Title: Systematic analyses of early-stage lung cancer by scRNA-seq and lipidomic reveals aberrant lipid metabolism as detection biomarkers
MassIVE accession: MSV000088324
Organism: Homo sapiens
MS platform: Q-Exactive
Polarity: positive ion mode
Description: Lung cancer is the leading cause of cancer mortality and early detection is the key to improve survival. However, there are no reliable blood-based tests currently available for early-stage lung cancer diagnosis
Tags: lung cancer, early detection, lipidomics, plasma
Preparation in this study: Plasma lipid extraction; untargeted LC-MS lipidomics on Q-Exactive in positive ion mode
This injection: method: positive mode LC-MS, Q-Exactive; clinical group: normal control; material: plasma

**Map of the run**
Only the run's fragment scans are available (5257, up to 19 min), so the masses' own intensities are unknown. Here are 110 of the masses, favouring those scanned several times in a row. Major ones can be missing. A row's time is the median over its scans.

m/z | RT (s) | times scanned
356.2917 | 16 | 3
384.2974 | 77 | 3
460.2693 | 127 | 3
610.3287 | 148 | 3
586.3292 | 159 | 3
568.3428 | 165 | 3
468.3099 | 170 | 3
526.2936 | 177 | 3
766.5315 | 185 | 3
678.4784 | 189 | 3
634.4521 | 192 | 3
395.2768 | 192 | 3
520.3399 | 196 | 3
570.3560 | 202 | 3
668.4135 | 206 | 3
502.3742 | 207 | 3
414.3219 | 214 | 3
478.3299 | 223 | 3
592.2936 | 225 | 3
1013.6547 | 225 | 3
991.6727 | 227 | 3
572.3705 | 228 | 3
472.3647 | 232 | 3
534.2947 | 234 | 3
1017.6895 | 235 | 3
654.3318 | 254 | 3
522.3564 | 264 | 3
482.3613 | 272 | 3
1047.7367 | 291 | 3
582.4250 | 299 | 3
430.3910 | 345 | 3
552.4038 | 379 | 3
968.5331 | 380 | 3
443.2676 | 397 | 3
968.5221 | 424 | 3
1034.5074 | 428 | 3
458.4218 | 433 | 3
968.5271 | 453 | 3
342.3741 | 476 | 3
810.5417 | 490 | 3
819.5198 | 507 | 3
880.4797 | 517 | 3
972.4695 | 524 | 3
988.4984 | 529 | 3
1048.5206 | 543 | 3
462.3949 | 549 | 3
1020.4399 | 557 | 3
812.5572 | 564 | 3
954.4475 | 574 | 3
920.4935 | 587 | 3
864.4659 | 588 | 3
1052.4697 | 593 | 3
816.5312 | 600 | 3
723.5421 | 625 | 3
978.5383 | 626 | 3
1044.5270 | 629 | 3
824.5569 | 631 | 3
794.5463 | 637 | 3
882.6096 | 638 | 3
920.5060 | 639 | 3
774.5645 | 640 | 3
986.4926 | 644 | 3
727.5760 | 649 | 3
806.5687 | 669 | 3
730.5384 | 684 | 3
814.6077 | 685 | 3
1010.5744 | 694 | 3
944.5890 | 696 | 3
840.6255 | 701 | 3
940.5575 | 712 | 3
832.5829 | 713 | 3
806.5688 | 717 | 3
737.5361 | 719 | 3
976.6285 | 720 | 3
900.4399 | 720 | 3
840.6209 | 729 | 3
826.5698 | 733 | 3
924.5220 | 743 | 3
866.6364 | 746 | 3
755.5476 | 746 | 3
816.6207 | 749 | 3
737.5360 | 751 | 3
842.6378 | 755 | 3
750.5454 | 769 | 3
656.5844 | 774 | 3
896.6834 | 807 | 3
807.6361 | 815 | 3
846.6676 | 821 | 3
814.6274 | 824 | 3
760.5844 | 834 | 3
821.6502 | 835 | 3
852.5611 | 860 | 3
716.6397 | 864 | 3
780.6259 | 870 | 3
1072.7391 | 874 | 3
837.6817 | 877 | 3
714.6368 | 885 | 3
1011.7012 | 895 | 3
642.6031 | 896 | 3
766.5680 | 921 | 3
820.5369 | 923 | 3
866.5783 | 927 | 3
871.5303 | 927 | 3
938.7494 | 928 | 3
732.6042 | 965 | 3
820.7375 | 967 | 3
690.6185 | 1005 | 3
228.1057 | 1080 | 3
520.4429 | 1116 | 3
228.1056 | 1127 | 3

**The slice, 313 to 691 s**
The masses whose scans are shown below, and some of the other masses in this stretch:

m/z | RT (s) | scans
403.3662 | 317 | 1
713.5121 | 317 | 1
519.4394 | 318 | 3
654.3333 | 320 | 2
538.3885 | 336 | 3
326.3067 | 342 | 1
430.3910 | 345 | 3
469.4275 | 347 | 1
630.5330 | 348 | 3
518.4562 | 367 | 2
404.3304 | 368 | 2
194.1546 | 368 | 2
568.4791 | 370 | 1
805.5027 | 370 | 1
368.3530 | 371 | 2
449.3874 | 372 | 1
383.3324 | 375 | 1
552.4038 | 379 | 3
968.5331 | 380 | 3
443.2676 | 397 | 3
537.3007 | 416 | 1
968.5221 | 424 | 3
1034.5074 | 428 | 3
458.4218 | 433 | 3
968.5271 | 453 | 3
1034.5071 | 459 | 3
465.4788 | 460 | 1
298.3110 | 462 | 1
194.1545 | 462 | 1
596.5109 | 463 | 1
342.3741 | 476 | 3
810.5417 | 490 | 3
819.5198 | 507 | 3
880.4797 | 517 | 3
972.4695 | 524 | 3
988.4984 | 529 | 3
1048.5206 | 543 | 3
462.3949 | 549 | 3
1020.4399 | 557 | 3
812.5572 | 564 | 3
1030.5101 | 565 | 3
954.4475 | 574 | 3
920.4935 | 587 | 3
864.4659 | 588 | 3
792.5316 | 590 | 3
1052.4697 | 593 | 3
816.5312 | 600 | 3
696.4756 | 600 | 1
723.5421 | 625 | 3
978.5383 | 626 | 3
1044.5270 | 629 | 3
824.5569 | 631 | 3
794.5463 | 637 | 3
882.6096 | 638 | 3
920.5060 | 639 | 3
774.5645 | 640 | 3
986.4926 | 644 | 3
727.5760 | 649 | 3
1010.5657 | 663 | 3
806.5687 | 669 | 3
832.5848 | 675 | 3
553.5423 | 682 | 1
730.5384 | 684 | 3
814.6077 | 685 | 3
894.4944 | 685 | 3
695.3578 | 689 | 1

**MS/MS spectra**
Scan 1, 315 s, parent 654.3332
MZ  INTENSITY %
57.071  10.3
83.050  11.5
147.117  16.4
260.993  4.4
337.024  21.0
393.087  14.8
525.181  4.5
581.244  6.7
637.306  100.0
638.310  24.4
[M+NH4]+ of C33H50O8P2; best candidate, uncertain: CC(C)(C)c1ccc(OP2(=O)OCC3(CO2)COP(=O)(Oc2ccc(C(C)(C)C)cc2C(C)(C)C)OC3)c(C(C)(C)C)c1.
Annotated peaks: m/z 57.071 C4H9+; m/z 83.050 C5H7O+; m/z 147.117 C11H15+; m/z 260.993 C5H11O8P2+; m/z 393.087 C15H23O8P2+; m/z 525.181 C25H35O8P2+; m/z 581.244 C29H43O8P2+ (C4H11N lost); m/z 637.306 C33H51O8P2+ (NH3 lost)
Candidates for C33H50O8P2 [M+NH4]+, with the chance of each: CC(C)(C)c1ccc(OP2(=O)OCC3(CO2)COP(=O)(Oc2ccc(C(C)(C)C)cc2C(C)(C)C)OC3)c(C(C)(C)C)c1: 0.63; other: 0.37

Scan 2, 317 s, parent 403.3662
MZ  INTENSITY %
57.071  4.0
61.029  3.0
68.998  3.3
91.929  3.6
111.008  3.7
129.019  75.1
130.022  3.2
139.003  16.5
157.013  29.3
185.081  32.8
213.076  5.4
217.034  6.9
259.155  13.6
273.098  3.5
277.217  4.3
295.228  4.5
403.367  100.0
The ion is C24H48N2NaO+. This ion alone may not settle the call.

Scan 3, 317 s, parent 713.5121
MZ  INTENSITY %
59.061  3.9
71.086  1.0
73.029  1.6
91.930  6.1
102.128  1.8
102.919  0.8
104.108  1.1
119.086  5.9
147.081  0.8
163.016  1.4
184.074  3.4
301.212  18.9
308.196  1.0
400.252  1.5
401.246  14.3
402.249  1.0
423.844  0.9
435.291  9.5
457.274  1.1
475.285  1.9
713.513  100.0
Fragments with one fitting formula: 104.108 C5H14NO+, 102.128 C6H16N+, 73.029 C3H5O2+, 71.086 C5H11+, 59.061 C2H7N2+. No formula scored well. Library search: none.

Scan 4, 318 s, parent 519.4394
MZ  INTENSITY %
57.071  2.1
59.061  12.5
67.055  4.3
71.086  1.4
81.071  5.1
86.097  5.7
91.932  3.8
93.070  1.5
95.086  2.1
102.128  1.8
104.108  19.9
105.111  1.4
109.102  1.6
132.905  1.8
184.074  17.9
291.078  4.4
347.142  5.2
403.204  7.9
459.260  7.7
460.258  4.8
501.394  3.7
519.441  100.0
Fragments with one fitting formula: 104.108 C5H14NO+, 102.128 C6H16N+, 95.086 C7H11+, 93.070 C7H9+, 86.097 C5H12N+, 81.071 C6H9+, 71.086 C5H11+, 67.055 C5H7+, 59.061 C2H7N2+, 57.071 C4H9+. Possible markers: 104.108 (choline). No formula scored well. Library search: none.

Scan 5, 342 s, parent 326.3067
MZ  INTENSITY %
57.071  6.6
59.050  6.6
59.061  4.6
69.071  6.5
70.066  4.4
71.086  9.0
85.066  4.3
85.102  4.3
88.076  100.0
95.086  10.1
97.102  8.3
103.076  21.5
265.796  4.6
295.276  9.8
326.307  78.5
Likely formula C20H39NO2 ([M+H]+, ion C20H40NO2+).
Annotated peaks: m/z 57.071 C4H9+; m/z 59.050 C3H7O+; m/z 69.071 C5H9+; m/z 70.066 C4H8N+; m/z 71.086 C5H11+; m/z 85.066 C5H9O+; m/z 85.102 C6H13+; m/z 88.076 C4H10NO+; m/z 95.086 C7H11+; m/z 97.102 C7H13+; m/z 103.076 C5H11O2+; m/z 326.307 precursor
Candidates for C20H39NO2 [M+H]+, with the chance of each: 1-morpholin-4-ylhexadecan-1-one, CCCCCCCCCCCCCCCC(=O)N1CCOCC1: 0.44; other: 0.56

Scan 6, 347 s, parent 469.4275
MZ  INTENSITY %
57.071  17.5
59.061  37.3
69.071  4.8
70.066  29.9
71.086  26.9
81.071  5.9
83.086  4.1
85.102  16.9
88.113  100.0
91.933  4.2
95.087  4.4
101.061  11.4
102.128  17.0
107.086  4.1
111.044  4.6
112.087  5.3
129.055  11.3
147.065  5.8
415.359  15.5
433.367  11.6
Fragments with one fitting formula: 102.128 C6H16N+, 88.113 C5H14N+, 85.102 C6H13+, 81.071 C6H9+, 71.086 C5H11+, 70.066 C4H8N+, 59.061 C2H7N2+, 57.071 C4H9+. Possible markers: 70.066 (proline immonium). No formula scored well. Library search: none.

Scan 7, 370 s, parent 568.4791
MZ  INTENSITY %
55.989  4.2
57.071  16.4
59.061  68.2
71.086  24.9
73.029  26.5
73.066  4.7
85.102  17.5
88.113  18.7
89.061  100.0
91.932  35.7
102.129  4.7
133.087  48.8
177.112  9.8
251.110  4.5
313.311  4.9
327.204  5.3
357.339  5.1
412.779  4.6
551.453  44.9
[M+NH4]+ of C30H62O8; a weak lead is CCCCCCCCCCCCCCCCOCCOCCOCCOCCOCCOCCOCCO or something close to it.
Annotated peaks: m/z 57.071 C4H9+; m/z 71.086 C5H11+; m/z 73.029 C3H5O2+; m/z 73.066 C4H9O+; m/z 85.102 C6H13+; m/z 327.204 C14H31O8+; m/z 551.453 C30H63O8+ (NH3 lost)

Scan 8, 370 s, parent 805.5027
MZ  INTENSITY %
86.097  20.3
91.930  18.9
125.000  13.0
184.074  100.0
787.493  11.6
Losses from the precursor: H2O to 787.493. Fragments with one fitting formula: 86.097 C5H12N+. No formula scored well. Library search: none.

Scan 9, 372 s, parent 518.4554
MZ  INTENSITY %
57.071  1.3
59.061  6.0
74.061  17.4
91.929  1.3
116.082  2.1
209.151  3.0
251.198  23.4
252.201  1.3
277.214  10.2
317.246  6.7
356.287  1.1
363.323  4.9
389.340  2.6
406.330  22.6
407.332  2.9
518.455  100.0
Fragments with one fitting formula: 74.061 C3H8NO+, 59.061 C2H7N2+, 57.071 C4H9+. No formula scored well. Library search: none.

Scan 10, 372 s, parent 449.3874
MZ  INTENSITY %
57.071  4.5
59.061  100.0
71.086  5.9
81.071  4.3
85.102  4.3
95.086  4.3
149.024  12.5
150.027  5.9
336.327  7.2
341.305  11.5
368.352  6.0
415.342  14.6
Fragments with one fitting formula: 71.086 C5H11+, 59.061 C2H7N2+. No formula scored well. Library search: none.

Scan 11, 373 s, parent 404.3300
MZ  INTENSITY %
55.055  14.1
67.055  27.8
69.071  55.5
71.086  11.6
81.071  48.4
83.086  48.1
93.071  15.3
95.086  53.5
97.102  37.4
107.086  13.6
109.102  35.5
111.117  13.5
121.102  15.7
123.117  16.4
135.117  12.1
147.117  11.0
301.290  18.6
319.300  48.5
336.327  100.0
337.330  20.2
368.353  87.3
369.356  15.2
Tentative composition C23H47ClNO2+.
Annotated peaks: m/z 55.055 C4H7+; m/z 67.055 C5H7+; m/z 69.071 C5H9+; m/z 71.086 C5H11+; m/z 81.071 C6H9+; m/z 83.086 C6H11+; m/z 93.071 C7H9+; m/z 95.086 C7H11+; m/z 97.102 C7H13+; m/z 107.086 C8H11+; m/z 109.102 C8H13+; m/z 111.117 C8H15+; m/z 121.102 C9H13+; m/z 123.117 C9H15+; m/z 135.117 C10H15+; m/z 147.117 C11H15+; m/z 336.327 C22H42NO+; m/z 368.353 C23H46NO2+ (HCl lost)

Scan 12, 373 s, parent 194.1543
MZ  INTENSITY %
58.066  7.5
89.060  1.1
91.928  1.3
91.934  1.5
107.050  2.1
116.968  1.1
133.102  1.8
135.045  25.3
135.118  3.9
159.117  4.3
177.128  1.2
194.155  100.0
Likely formula C12H19NO ([M+H]+, ion C12H20NO+).

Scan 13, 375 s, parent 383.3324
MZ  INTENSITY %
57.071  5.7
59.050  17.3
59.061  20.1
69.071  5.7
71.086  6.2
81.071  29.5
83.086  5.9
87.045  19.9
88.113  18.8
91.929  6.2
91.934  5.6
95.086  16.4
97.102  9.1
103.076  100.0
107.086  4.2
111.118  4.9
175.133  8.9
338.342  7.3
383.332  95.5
Tentative composition C27H43O+. The call may need more than this one scan. Some main peaks are unassigned, so the spectrum may be mixed.

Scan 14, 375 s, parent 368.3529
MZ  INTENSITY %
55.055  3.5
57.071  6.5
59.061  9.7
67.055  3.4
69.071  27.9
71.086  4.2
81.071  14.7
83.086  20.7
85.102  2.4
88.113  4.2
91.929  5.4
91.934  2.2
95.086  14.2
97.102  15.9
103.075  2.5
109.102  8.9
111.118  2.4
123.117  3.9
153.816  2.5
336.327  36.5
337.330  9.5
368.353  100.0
Likely formula C23H45NO2 ([M+H]+, ion C23H46NO2+). This scan alone may not settle the call.
Annotated peaks: m/z 55.055 C4H7+; m/z 57.071 C4H9+; m/z 67.055 C5H7+; m/z 69.071 C5H9+; m/z 71.086 C5H11+; m/z 81.071 C6H9+; m/z 83.086 C6H11+; m/z 85.102 C6H13+; m/z 88.113 C5H14N+; m/z 95.086 C7H11+; m/z 97.102 C7H13+; m/z 103.075 C5H11O2+; m/z 109.102 C8H13+; m/z 111.118 C8H15+; m/z 123.117 C9H15+; m/z 336.327 C22H42NO+ (CH4O lost); m/z 368.353 precursor

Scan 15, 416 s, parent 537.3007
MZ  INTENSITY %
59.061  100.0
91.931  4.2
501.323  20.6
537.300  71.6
Ion C29H41ClF3N4+; neutral C29H40ClF3N4, RDBE 10; structure open.
Annotated peaks: m/z 59.061 C2H7N2+; m/z 501.323 C29H40F3N4+ (HCl lost); m/z 537.300 precursor

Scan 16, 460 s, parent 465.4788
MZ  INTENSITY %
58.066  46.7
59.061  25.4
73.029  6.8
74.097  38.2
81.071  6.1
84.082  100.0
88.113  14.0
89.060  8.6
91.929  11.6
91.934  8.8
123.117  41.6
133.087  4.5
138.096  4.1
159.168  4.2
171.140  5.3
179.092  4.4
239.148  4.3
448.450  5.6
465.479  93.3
Tentative composition C30H61N2O+.
Annotated peaks: m/z 58.066 C3H8N+; m/z 59.061 C2H7N2+; m/z 74.097 C4H12N+; m/z 81.071 C6H9+; m/z 84.082 C5H10N+; m/z 88.113 C5H14N+; m/z 123.117 C9H15+; m/z 448.450 C30H58NO+ (NH3 lost); m/z 465.479 precursor

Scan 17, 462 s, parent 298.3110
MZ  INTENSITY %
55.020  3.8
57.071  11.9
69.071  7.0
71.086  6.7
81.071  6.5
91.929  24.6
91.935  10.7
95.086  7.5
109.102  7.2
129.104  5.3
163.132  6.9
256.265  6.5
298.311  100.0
The ion is C19H40NO+.
Annotated peaks: m/z 57.071 C4H9+; m/z 69.071 C5H9+; m/z 71.086 C5H11+; m/z 81.071 C6H9+; m/z 95.086 C7H11+; m/z 109.102 C8H13+; m/z 256.265 C16H34NO+ (C3H6 lost); m/z 298.311 precursor

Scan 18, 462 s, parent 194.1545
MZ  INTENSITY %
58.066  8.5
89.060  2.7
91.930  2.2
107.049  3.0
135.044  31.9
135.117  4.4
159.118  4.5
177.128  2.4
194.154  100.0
Likely formula C12H19NO ([M+H]+, ion C12H20NO+).

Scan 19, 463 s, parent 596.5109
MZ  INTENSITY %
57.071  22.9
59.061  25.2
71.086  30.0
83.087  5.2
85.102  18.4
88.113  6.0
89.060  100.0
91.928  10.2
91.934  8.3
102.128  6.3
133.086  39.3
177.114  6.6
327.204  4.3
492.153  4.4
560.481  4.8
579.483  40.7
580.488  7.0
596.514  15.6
[M+NH4]+ of C32H66O8; a weak lead is CCCCCCCCCCCCCCCCCCOCCOCCOCCOCCOCCOCCOCCO or something close to it. Class: Organooxygen compounds.
Annotated peaks: m/z 57.071 C4H9+; m/z 71.086 C5H11+; m/z 83.087 C6H11+; m/z 85.102 C6H13+; m/z 327.204 C14H31O8+; m/z 579.483 C32H67O8+ (NH3 lost); m/z 596.514 precursor

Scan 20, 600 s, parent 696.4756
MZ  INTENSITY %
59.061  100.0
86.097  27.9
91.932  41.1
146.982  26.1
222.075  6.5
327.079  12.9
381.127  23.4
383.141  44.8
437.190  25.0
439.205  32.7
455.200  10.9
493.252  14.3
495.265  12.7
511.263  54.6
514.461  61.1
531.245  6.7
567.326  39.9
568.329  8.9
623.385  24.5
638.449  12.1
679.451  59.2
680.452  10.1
Tentative composition C37H72KNO6P+. This ion alone may not settle the call.
Annotated peaks: m/z 86.097 C5H12N+; m/z 383.141 C17H29KO5P+; m/z 439.205 C21H37KO5P+; m/z 455.200 C21H37KO6P+; m/z 495.265 C25H45KO5P+; m/z 511.263 C25H45KO6P+; m/z 567.326 C29H53KO6P+; m/z 623.385 C33H61KO6P+ (C4H11N lost); m/z 679.451 C37H69KO6P+ (NH3 lost)

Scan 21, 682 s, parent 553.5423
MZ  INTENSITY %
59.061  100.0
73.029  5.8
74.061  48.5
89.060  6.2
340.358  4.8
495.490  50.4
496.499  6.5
Fragments with one fitting formula: 89.060 C4H9O2+, 74.061 C3H8NO+, 73.029 C3H5O2+, 59.061 C2H7N2+. No formula scored well. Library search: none.

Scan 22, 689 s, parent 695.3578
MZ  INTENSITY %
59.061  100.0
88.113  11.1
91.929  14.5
Fragments with one fitting formula: 88.113 C5H14N+, 59.061 C2H7N2+. No formula scored well. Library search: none.

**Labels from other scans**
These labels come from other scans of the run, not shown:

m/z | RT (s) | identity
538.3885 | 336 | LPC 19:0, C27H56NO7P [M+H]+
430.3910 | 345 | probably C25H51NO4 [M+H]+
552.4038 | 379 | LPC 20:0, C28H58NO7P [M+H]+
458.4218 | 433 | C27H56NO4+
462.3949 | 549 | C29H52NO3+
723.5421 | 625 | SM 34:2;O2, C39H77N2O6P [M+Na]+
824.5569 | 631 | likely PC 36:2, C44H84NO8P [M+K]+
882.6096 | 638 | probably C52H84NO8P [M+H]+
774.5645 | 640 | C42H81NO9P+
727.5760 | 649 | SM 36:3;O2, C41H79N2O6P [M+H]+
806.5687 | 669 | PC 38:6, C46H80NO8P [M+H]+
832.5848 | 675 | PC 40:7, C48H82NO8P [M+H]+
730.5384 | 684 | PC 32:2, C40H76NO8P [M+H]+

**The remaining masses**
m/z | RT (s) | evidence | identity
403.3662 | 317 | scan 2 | probably C24H48N2NaO+
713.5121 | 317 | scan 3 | unassigned
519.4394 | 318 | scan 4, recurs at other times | unassigned (perhaps background, or a peak's tail)
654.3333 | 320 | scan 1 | tentatively CC(C)(C)c1ccc(OP2(=O)OCC3(CO2)COP(=O)(Oc2ccc(C(C)(C)C)cc2C(C)(C)C)OC3)c(C(C)(C)C)c1, C33H50O8P2 [M+NH4]+, usually a lab contaminant
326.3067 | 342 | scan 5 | probably C20H39NO2 [M+H]+
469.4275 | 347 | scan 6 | unassigned
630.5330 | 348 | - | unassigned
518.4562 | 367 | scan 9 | unassigned
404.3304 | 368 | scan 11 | tentatively C23H47ClNO2+
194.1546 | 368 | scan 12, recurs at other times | probably C12H19NO [M+H]+ (perhaps background, or a peak's tail)
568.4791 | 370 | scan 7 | tentatively CCCCCCCCCCCCCCCCOCCOCCOCCOCCOCCOCCOCCO or an isomer, C30H62O8 [M+NH4]+, usually a lab contaminant
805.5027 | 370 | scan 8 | unassigned
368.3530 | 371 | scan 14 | probably C23H45NO2 [M+H]+
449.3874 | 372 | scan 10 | unassigned
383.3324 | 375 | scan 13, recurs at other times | tentatively C27H43O+ (the spectrum may be mixed) (perhaps background, or a peak's tail)
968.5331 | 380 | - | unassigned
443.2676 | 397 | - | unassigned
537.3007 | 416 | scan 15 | C29H41ClF3N4+
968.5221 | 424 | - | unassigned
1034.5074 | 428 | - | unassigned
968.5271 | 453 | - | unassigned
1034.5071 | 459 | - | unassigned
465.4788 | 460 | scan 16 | tentatively C30H61N2O+
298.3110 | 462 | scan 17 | C19H40NO+
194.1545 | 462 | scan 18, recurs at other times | probably C12H19NO [M+H]+ (perhaps background, or a peak's tail)
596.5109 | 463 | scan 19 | tentatively CCCCCCCCCCCCCCCCCCOCCOCCOCCOCCOCCOCCOCCO or an isomer, C32H66O8 [M+NH4]+, usually a lab contaminant
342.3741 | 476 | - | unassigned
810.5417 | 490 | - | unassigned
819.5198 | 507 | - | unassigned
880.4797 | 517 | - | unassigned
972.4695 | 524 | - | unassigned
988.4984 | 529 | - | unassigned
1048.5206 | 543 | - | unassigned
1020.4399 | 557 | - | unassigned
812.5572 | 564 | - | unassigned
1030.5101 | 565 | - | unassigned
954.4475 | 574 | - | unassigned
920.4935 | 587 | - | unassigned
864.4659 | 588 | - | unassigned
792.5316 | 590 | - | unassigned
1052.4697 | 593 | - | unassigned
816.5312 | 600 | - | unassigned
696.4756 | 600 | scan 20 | tentatively C37H72KNO6P+
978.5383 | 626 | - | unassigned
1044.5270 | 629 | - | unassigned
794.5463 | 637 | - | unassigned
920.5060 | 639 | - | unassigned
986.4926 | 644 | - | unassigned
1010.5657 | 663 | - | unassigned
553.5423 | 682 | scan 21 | unassigned
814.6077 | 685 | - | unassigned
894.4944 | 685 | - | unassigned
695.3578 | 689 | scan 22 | unassigned